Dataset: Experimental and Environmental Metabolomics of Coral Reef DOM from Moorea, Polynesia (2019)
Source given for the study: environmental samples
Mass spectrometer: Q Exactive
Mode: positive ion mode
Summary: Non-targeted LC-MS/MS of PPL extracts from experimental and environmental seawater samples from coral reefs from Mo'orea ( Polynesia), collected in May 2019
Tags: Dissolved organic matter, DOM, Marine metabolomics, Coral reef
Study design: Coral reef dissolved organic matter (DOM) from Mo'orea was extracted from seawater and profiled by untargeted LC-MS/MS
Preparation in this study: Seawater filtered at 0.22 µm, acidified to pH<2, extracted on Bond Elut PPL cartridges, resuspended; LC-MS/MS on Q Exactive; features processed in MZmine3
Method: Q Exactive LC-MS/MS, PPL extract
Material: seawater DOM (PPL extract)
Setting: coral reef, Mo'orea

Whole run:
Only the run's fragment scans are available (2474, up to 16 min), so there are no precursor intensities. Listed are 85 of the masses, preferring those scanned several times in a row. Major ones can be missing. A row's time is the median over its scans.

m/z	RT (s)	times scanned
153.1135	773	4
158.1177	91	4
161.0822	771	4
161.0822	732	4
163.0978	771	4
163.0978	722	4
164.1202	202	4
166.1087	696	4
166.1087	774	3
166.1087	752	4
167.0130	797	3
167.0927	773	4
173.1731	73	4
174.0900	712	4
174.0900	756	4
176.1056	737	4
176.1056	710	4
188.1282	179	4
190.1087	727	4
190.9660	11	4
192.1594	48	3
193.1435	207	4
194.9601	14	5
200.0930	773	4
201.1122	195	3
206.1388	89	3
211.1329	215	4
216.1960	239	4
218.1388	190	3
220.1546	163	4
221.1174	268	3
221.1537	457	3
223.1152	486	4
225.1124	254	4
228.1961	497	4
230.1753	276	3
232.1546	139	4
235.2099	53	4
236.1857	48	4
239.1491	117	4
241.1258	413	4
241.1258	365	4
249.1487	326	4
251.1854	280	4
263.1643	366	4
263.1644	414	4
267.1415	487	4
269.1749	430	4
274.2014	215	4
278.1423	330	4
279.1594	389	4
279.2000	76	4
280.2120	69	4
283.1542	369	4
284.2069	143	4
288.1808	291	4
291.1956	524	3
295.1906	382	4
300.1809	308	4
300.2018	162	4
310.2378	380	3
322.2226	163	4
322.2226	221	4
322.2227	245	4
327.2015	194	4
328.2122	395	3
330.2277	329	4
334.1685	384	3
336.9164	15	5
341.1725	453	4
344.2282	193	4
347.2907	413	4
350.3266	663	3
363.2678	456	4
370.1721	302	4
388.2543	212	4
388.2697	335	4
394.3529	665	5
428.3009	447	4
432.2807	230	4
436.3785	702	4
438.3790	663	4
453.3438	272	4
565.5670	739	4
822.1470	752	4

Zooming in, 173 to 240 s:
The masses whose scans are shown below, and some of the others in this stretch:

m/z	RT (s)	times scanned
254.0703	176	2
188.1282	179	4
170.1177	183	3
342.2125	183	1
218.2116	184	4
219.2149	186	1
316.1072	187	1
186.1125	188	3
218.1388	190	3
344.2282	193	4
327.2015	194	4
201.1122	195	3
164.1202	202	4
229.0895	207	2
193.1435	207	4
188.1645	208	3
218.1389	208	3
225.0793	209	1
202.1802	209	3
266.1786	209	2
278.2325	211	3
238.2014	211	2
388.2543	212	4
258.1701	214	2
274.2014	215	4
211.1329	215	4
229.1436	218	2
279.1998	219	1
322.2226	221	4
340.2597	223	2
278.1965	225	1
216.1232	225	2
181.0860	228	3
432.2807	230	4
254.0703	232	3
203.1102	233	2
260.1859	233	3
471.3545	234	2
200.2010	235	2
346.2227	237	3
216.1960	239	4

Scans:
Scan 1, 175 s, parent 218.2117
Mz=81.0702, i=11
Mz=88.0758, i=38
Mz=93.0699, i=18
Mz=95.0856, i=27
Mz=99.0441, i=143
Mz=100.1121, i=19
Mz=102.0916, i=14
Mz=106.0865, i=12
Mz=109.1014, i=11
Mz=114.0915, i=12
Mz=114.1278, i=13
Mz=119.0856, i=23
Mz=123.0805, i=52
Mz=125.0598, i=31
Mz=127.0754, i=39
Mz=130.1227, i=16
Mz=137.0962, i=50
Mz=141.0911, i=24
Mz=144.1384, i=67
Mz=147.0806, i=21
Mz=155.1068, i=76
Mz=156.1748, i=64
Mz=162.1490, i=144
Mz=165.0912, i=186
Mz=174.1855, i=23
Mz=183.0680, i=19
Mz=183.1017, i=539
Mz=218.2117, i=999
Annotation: Ion formula probably C12H28NO2+. A better scan would help confirm this.

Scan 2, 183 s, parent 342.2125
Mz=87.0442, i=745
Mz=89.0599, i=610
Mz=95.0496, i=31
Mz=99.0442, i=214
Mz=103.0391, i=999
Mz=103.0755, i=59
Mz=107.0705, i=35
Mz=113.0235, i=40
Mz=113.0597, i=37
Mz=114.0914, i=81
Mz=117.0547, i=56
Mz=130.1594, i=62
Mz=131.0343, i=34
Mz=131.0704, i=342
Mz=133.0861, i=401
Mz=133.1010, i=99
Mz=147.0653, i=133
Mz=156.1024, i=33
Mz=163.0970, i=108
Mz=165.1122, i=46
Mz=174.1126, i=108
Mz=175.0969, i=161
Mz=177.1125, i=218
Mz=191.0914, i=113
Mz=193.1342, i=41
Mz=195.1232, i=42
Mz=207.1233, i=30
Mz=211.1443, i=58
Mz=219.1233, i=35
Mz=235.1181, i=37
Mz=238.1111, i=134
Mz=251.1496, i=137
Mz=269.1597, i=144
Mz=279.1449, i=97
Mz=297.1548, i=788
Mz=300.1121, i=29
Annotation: [M+NH4]+ of C14H28O8; a weak lead is CCOC(=O)COCCOCCOCCOCCOCCO or something close to it. (p = 0.51).
Candidates for C14H28O8 [M+NH4]+, with the chance of each:
CCOC(=O)COCCOCCOCCOCCOCCO 42%
none of these 58%
Peaks:
87.0442: C4H7O2+
89.0599: C4H9O2+
99.0442: C5H7O2+
103.0391: C4H7O3+
103.0755: C5H11O2+
113.0235: C5H5O3+
117.0547: C5H9O3+
131.0704: C6H11O3+
133.0861: C6H13O3+
133.1010: C10H13+
147.0653: C6H11O4+
163.0970: C7H15O4+
165.1122: C7H17O4+
174.1126: C8H16NO3+
175.0969: C8H15O4+
177.1125: C8H17O4+
195.1232: C8H19O5+
251.1496: C11H23O6+ (loss of C3H9NO2)
269.1597: C11H25O7+ (loss of C3H7NO)
279.1449: C12H23O7+
297.1548: C12H25O8+ (loss of C2H7N)

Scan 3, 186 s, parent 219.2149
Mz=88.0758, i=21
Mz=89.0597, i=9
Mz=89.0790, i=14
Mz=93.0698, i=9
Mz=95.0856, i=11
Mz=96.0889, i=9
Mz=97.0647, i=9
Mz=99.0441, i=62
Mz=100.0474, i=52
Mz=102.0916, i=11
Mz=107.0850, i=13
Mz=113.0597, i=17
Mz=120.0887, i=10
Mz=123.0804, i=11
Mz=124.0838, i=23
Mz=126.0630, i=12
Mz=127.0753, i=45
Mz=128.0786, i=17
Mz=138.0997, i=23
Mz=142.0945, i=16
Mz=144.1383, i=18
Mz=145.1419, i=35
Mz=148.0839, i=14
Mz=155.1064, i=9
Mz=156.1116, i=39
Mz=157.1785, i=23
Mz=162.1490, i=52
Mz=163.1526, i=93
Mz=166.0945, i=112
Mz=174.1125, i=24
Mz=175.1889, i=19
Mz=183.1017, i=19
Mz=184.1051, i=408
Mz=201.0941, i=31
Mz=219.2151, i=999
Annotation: Ion formula probably C12H28NO2+. What was isolated is the M+1 isotope of that ion.

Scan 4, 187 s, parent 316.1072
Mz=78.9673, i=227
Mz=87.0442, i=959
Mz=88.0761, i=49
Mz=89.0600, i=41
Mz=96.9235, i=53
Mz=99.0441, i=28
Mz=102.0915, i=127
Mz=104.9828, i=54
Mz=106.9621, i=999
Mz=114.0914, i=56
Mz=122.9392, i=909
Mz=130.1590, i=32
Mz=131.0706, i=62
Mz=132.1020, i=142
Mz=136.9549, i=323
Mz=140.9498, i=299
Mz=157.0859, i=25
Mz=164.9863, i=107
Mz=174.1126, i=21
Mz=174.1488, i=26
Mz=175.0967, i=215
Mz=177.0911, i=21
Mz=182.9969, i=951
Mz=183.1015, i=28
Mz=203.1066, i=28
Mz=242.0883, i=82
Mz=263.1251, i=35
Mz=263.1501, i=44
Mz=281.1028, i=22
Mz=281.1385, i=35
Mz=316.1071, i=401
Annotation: Small ions: 132.1020 C6H14NO2+, 131.0706 C6H11O3+, 114.0914 C6H12NO+, 102.0915 C5H12NO+, 87.0442 C4H7O2+. No formula scored well. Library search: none.

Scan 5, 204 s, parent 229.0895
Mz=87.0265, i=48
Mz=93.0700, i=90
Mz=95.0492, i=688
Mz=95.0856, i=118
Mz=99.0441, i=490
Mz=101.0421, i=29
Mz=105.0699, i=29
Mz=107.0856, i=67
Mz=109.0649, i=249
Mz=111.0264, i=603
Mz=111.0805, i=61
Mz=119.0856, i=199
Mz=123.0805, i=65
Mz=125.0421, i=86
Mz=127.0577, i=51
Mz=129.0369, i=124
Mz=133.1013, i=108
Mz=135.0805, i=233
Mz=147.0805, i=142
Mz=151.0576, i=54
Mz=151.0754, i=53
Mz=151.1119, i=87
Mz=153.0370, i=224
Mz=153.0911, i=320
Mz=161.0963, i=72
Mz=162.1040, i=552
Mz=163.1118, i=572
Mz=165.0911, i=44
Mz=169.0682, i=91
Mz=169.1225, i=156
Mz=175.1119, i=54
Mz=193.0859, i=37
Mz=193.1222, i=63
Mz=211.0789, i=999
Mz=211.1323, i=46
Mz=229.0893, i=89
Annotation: Ion formula C11H17O3S+; adduct and structure open. (p = 0.99).
Peaks:
87.0265: C4H7S+
93.0700: C7H9+
95.0492: C6H7O+
95.0856: C7H11+
99.0441: C5H7O2+
107.0856: C8H11+
109.0649: C7H9O+
111.0264: C6H7S+
111.0805: C7H11O+
119.0856: C9H11+
123.0805: C8H11O+
125.0421: C7H9S+
127.0577: C7H11S+
129.0369: C6H9OS+
133.1013: C10H13+ (loss of CH4O3S)
135.0805: C9H11O+ (loss of C2H6O2S)
147.0805: C10H11O+
151.0576: C9H11S+ (loss of C2H6O3)
151.0754: C9H11O2+ (loss of C2H6OS)
151.1119: C10H15O+ (loss of CH2O2S)
153.0370: C8H9OS+ (loss of C3H8O2)
153.0911: C9H13O2+ (loss of C2H4OS)
161.0963: C11H13O+
162.1040: C11H14O+•
163.1118: C11H15O+ (loss of H2O2S)
165.0911: C10H13O2+ (loss of CH4OS)
169.0682: C9H13OS+ (loss of C2H4O2)
169.1225: C10H17O2+ (loss of COS)
211.0789: C11H15O2S+ (loss of H2O)
229.0893: precursor

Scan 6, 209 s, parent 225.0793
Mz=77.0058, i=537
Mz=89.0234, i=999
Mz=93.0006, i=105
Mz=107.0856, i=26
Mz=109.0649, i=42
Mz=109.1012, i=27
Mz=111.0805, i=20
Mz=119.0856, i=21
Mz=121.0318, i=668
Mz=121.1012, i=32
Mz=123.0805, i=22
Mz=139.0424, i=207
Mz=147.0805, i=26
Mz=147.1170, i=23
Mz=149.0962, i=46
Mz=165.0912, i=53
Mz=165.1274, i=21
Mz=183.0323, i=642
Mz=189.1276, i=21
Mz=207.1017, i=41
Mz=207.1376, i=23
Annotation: Ion C8H17O5S+, likely [M+H]+ of C8H16O5S; structure open. (p = 0.93).
Peaks:
77.0058: C2H5OS+
89.0234: C3H5O3+
93.0006: C2H5O2S+
109.0649: C7H9O+
121.0318: C4H9O2S+
139.0424: C4H11O3S+ (loss of C4H6O2)
183.0323: C5H11O5S+ (loss of C3H6)

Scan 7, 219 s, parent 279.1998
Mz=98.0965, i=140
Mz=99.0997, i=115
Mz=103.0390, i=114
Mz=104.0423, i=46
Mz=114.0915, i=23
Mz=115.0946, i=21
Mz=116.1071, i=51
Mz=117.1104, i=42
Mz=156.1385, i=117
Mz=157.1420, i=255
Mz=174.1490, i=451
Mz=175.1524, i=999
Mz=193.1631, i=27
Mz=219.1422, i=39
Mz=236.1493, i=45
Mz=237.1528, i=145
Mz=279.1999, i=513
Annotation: Ion formula probably C13H28NO5+. What was isolated is the M+1 isotope of that ion.

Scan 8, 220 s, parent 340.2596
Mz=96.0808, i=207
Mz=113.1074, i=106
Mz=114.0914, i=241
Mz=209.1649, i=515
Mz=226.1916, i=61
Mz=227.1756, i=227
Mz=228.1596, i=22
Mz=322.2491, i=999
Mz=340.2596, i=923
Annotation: [M+H]+ of C18H33N3O3, probably O=C1CCCCCNC(=O)CCCCCNC(=O)CCCCCN1. (p = 0.75). Likely class: Lactams.
Candidates for C18H33N3O3 [M+H]+, with the chance of each:
O=C1CCCCCNC(=O)CCCCCNC(=O)CCCCCN1 75%
none of these 25%
Peaks:
96.0808: C6H10N+
113.1074: C6H13N2+
114.0914: C6H12NO+
209.1649: C12H21N2O+
226.1916: C12H24N3O+
227.1756: C12H23N2O2+
322.2491: C18H32N3O2+ (loss of H2O)
340.2596: precursor

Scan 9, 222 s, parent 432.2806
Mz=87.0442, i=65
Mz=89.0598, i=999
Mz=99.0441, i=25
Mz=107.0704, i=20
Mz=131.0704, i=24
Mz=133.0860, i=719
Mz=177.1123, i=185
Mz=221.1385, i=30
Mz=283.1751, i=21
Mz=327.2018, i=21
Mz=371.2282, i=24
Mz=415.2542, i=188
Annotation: [M+NH4]+ of C18H38O10, probably Nonaethylene glycol, OCCOCCOCCOCCOCCOCCOCCOCCOCCO. (p = 0.88). Likely class: Organooxygen compounds.
Candidates for C18H38O10 [M+NH4]+, with the chance of each:
Nonaethylene glycol, OCCOCCOCCOCCOCCOCCOCCOCCOCCO 88%
none of these 12%
Peaks:
87.0442: C4H7O2+
89.0598: C4H9O2+
133.0860: C6H13O3+
177.1123: C8H17O4+
415.2542: C18H39O10+ (loss of NH3)

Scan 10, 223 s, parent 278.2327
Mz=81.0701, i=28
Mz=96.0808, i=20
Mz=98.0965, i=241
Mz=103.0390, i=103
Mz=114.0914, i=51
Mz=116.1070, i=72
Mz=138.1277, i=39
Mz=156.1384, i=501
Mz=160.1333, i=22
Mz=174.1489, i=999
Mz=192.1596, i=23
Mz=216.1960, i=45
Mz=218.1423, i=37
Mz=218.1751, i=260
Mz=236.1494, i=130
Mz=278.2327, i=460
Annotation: Formula candidates: C14H32NO4+ 0.87. Under C14H32NO4+: assigned product ions: 218.1751 C11H24NO3+, 216.1960 C12H26NO2+, 174.1489 C9H20NO2+, 116.1070 C6H14NO+, 114.0914 C6H12NO+, 103.0390 C4H7O3+, 98.0965 C6H12N+. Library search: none.

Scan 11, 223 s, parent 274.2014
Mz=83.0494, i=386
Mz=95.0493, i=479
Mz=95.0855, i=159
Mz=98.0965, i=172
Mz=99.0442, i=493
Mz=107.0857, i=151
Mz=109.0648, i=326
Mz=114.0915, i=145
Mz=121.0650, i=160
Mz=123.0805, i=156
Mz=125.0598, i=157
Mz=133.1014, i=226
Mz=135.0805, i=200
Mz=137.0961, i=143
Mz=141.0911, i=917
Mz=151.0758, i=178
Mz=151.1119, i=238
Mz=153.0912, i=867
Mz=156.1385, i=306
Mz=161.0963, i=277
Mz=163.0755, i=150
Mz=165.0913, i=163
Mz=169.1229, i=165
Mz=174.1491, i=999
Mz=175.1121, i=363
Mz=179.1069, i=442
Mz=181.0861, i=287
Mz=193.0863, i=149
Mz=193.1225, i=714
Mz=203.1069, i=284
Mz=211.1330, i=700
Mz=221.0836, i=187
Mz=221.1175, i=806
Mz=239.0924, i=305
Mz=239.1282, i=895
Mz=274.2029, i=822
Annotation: Ion formula C14H28NO4+; adduct and structure open. A better scan would help confirm this. (p = 0.95).
Peaks:
83.0494: C5H7O+
95.0493: C6H7O+
95.0855: C7H11+
99.0442: C5H7O2+
107.0857: C8H11+
109.0648: C7H9O+
121.0650: C8H9O+
123.0805: C8H11O+
125.0598: C7H9O2+
133.1014: C10H13+
135.0805: C9H11O+
137.0961: C9H13O+
141.0911: C8H13O2+
156.1385: C9H18NO+
161.0963: C11H13O+
169.1229: C10H17O2+
174.1491: C9H20NO2+
175.1121: C12H15O+
179.1069: C11H15O2+
193.1225: C12H17O2+
211.1330: C12H19O3+
274.2029: precursor

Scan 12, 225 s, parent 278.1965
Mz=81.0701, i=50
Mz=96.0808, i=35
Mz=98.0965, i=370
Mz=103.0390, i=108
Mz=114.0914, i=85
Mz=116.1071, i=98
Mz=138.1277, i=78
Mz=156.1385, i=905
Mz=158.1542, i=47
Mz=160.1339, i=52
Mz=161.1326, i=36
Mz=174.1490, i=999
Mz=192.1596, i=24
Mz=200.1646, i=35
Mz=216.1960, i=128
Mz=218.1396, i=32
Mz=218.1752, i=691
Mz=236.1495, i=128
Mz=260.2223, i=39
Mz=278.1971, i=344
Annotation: Ion formula probably C13H28NO5+. (p = 0.83).
Peaks:
81.0701: C6H9+
98.0965: C6H12N+
103.0390: C4H7O3+
114.0914: C6H12NO+
116.1071: C6H14NO+
138.1277: C9H16N+
156.1385: C9H18NO+
158.1542: C9H20NO+
160.1339: C8H18NO2+
174.1490: C9H20NO2+
216.1960: C12H26NO2+ (loss of CH2O3)
218.1752: C11H24NO3+ (loss of C2H4O2)
236.1495: C10H22NO5+ (loss of C3H6)
278.1971: precursor

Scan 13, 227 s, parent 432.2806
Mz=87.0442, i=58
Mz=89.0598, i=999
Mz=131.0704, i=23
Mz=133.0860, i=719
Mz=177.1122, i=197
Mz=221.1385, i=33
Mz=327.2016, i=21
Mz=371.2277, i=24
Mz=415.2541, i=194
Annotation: [M+NH4]+ of C18H38O10, probably Nonaethylene glycol, OCCOCCOCCOCCOCCOCCOCCOCCOCCO. (p = 0.88). Likely class: Organooxygen compounds.
Candidates for C18H38O10 [M+NH4]+, with the chance of each:
Nonaethylene glycol, OCCOCCOCCOCCOCCOCCOCCOCCOCCO 88%
none of these 12%
Peaks:
87.0442: C4H7O2+
89.0598: C4H9O2+
133.0860: C6H13O3+
177.1122: C8H17O4+
415.2541: C18H39O10+ (loss of NH3)

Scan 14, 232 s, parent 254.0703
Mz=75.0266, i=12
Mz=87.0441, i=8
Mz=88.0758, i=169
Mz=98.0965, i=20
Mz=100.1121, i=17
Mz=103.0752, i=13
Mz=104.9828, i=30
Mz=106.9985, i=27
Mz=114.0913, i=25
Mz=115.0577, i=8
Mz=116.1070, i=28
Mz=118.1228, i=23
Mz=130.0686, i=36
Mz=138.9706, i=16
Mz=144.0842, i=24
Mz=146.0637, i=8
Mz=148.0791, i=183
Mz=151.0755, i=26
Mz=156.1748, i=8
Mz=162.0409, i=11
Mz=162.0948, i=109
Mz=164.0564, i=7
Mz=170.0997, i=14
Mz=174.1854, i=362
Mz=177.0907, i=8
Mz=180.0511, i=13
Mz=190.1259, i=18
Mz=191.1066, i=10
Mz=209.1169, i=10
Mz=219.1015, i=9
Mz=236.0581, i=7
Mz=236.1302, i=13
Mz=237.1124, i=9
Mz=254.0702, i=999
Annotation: Small ions: 151.0755 C9H11O2+, 118.1228 C6H16NO+, 116.1070 C6H14NO+, 114.0913 C6H12NO+, 98.0965 C6H12N+, 88.0758 C4H10NO+. No formula scored well. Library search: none.

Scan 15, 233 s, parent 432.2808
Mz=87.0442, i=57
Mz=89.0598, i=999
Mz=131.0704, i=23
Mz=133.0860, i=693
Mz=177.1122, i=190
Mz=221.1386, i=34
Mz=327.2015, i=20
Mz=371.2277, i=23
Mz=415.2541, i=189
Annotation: [M+NH4]+ of C18H38O10, probably Nonaethylene glycol, OCCOCCOCCOCCOCCOCCOCCOCCOCCO. (p = 0.88). Likely class: Organooxygen compounds.
Candidates for C18H38O10 [M+NH4]+, with the chance of each:
Nonaethylene glycol, OCCOCCOCCOCCOCCOCCOCCOCCOCCO 88%
none of these 12%
Peaks:
87.0442: C4H7O2+
89.0598: C4H9O2+
133.0860: C6H13O3+
177.1122: C8H17O4+
415.2541: C18H39O10+ (loss of NH3)

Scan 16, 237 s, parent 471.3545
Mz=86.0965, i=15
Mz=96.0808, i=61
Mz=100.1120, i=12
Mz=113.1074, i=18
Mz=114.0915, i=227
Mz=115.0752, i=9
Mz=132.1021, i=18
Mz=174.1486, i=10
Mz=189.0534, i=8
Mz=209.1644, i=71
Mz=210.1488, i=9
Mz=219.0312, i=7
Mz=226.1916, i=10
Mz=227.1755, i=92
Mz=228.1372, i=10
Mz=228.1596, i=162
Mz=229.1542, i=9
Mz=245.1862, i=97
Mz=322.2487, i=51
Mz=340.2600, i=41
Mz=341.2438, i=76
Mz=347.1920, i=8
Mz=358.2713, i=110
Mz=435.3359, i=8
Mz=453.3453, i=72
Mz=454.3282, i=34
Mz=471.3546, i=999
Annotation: [M+H]+ of C24H46N4O5; best candidate, uncertain: NCCCCCC(=O)NCCCCCC(=O)NCCCCCC(=O)NCCCCCC(=O)O. (p = 0.60). Likely class: Fatty Acyls.
Candidates for C24H46N4O5 [M+H]+, with the chance of each:
NCCCCCC(=O)NCCCCCC(=O)NCCCCCC(=O)NCCCCCC(=O)O 60%
none of these 40%
Peaks:
86.0965: C5H12N+
96.0808: C6H10N+
100.1120: C6H14N+
113.1074: C6H13N2+
114.0915: C6H12NO+
132.1021: C6H14NO2+
174.1486: C9H20NO2+
209.1644: C12H21N2O+
210.1488: C12H20NO2+
226.1916: C12H24N3O+
227.1755: C12H23N2O2+
228.1596: C12H22NO3+
229.1542: C11H21N2O3+
245.1862: C12H25N2O3+
322.2487: C18H32N3O2+
340.2600: C18H34N3O3+
341.2438: C18H33N2O4+
453.3453: C24H45N4O4+ (loss of H2O)
454.3282: C24H44N3O5+ (loss of NH3)
471.3546: precursor

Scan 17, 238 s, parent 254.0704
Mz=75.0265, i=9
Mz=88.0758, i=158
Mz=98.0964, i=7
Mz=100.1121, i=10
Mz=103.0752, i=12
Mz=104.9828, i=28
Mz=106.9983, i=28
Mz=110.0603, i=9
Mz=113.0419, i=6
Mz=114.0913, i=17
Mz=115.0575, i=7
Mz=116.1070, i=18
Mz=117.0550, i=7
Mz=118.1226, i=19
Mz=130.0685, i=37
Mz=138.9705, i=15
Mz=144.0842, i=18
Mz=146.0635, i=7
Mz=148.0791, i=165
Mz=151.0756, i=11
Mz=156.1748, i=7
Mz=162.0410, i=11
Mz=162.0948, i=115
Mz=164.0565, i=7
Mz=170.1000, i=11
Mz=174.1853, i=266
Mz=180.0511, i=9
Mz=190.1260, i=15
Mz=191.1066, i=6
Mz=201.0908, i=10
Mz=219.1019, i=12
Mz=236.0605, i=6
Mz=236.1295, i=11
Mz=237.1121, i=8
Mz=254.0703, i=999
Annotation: Small ions: 118.1226 C6H16NO+, 116.1070 C6H14NO+, 114.0913 C6H12NO+, 88.0758 C4H10NO+. No formula scored well. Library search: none.

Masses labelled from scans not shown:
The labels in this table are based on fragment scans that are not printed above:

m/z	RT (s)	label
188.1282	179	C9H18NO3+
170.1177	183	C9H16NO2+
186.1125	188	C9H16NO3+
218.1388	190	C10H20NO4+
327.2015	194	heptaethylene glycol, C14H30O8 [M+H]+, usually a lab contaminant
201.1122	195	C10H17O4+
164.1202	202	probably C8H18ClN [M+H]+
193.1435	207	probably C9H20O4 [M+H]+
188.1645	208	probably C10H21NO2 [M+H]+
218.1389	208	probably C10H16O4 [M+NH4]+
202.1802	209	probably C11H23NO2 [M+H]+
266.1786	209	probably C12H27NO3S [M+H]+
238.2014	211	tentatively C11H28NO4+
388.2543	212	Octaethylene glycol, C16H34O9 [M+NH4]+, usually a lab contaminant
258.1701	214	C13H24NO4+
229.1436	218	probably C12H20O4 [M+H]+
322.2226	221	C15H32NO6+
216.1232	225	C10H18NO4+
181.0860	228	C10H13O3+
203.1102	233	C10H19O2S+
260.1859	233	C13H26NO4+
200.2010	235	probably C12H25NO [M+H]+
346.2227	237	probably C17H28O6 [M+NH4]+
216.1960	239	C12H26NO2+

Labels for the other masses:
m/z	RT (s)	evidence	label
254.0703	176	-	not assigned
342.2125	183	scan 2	tentatively CCOC(=O)COCCOCCOCCOCCOCCO or an isomer, C14H28O8 [M+NH4]+, usually a lab contaminant
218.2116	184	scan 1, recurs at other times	tentatively C12H28NO2+ (perhaps background, or a peak's tail)
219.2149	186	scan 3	perhaps an isotope peak of C12H28NO2+
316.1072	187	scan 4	not assigned
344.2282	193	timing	probably [M+NH4]+ of the molecule that gives 327.2015 (heptaethylene glycol), usually a lab contaminant
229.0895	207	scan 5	C11H17O3S+
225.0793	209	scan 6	probably C8H16O5S [M+H]+
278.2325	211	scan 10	not assigned
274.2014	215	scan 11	probably C14H28NO4+
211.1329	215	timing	probably [M+H-H2O]+ of the molecule that gives 229.1436 (C12H20O4)
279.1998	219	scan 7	perhaps an isotope peak of C13H28NO5+
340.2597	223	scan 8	likely O=C1CCCCCNC(=O)CCCCCNC(=O)CCCCCN1, C18H33N3O3 [M+H]+, usually a lab contaminant
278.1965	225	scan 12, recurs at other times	tentatively C13H28NO5+ (perhaps background, or a peak's tail)
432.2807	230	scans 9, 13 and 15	likely Nonaethylene glycol, C18H38O10 [M+NH4]+, usually a lab contaminant
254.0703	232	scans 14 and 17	not assigned
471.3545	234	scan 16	tentatively NCCCCCC(=O)NCCCCCC(=O)NCCCCCC(=O)NCCCCCC(=O)O, C24H46N4O5 [M+H]+, usually a lab contaminant

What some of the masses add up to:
- At 194 s, 2 masses probably come from one molecule, heptaethylene glycol (C14H30O8), usually a lab contaminant: 327.2015 [M+H]+ and 344.2282 [M+NH4]+.
- At 218 s, 2 masses probably come from one molecule, C12H20O4: 229.1436 [M+H]+ and 211.1329 [M+H-H2O]+.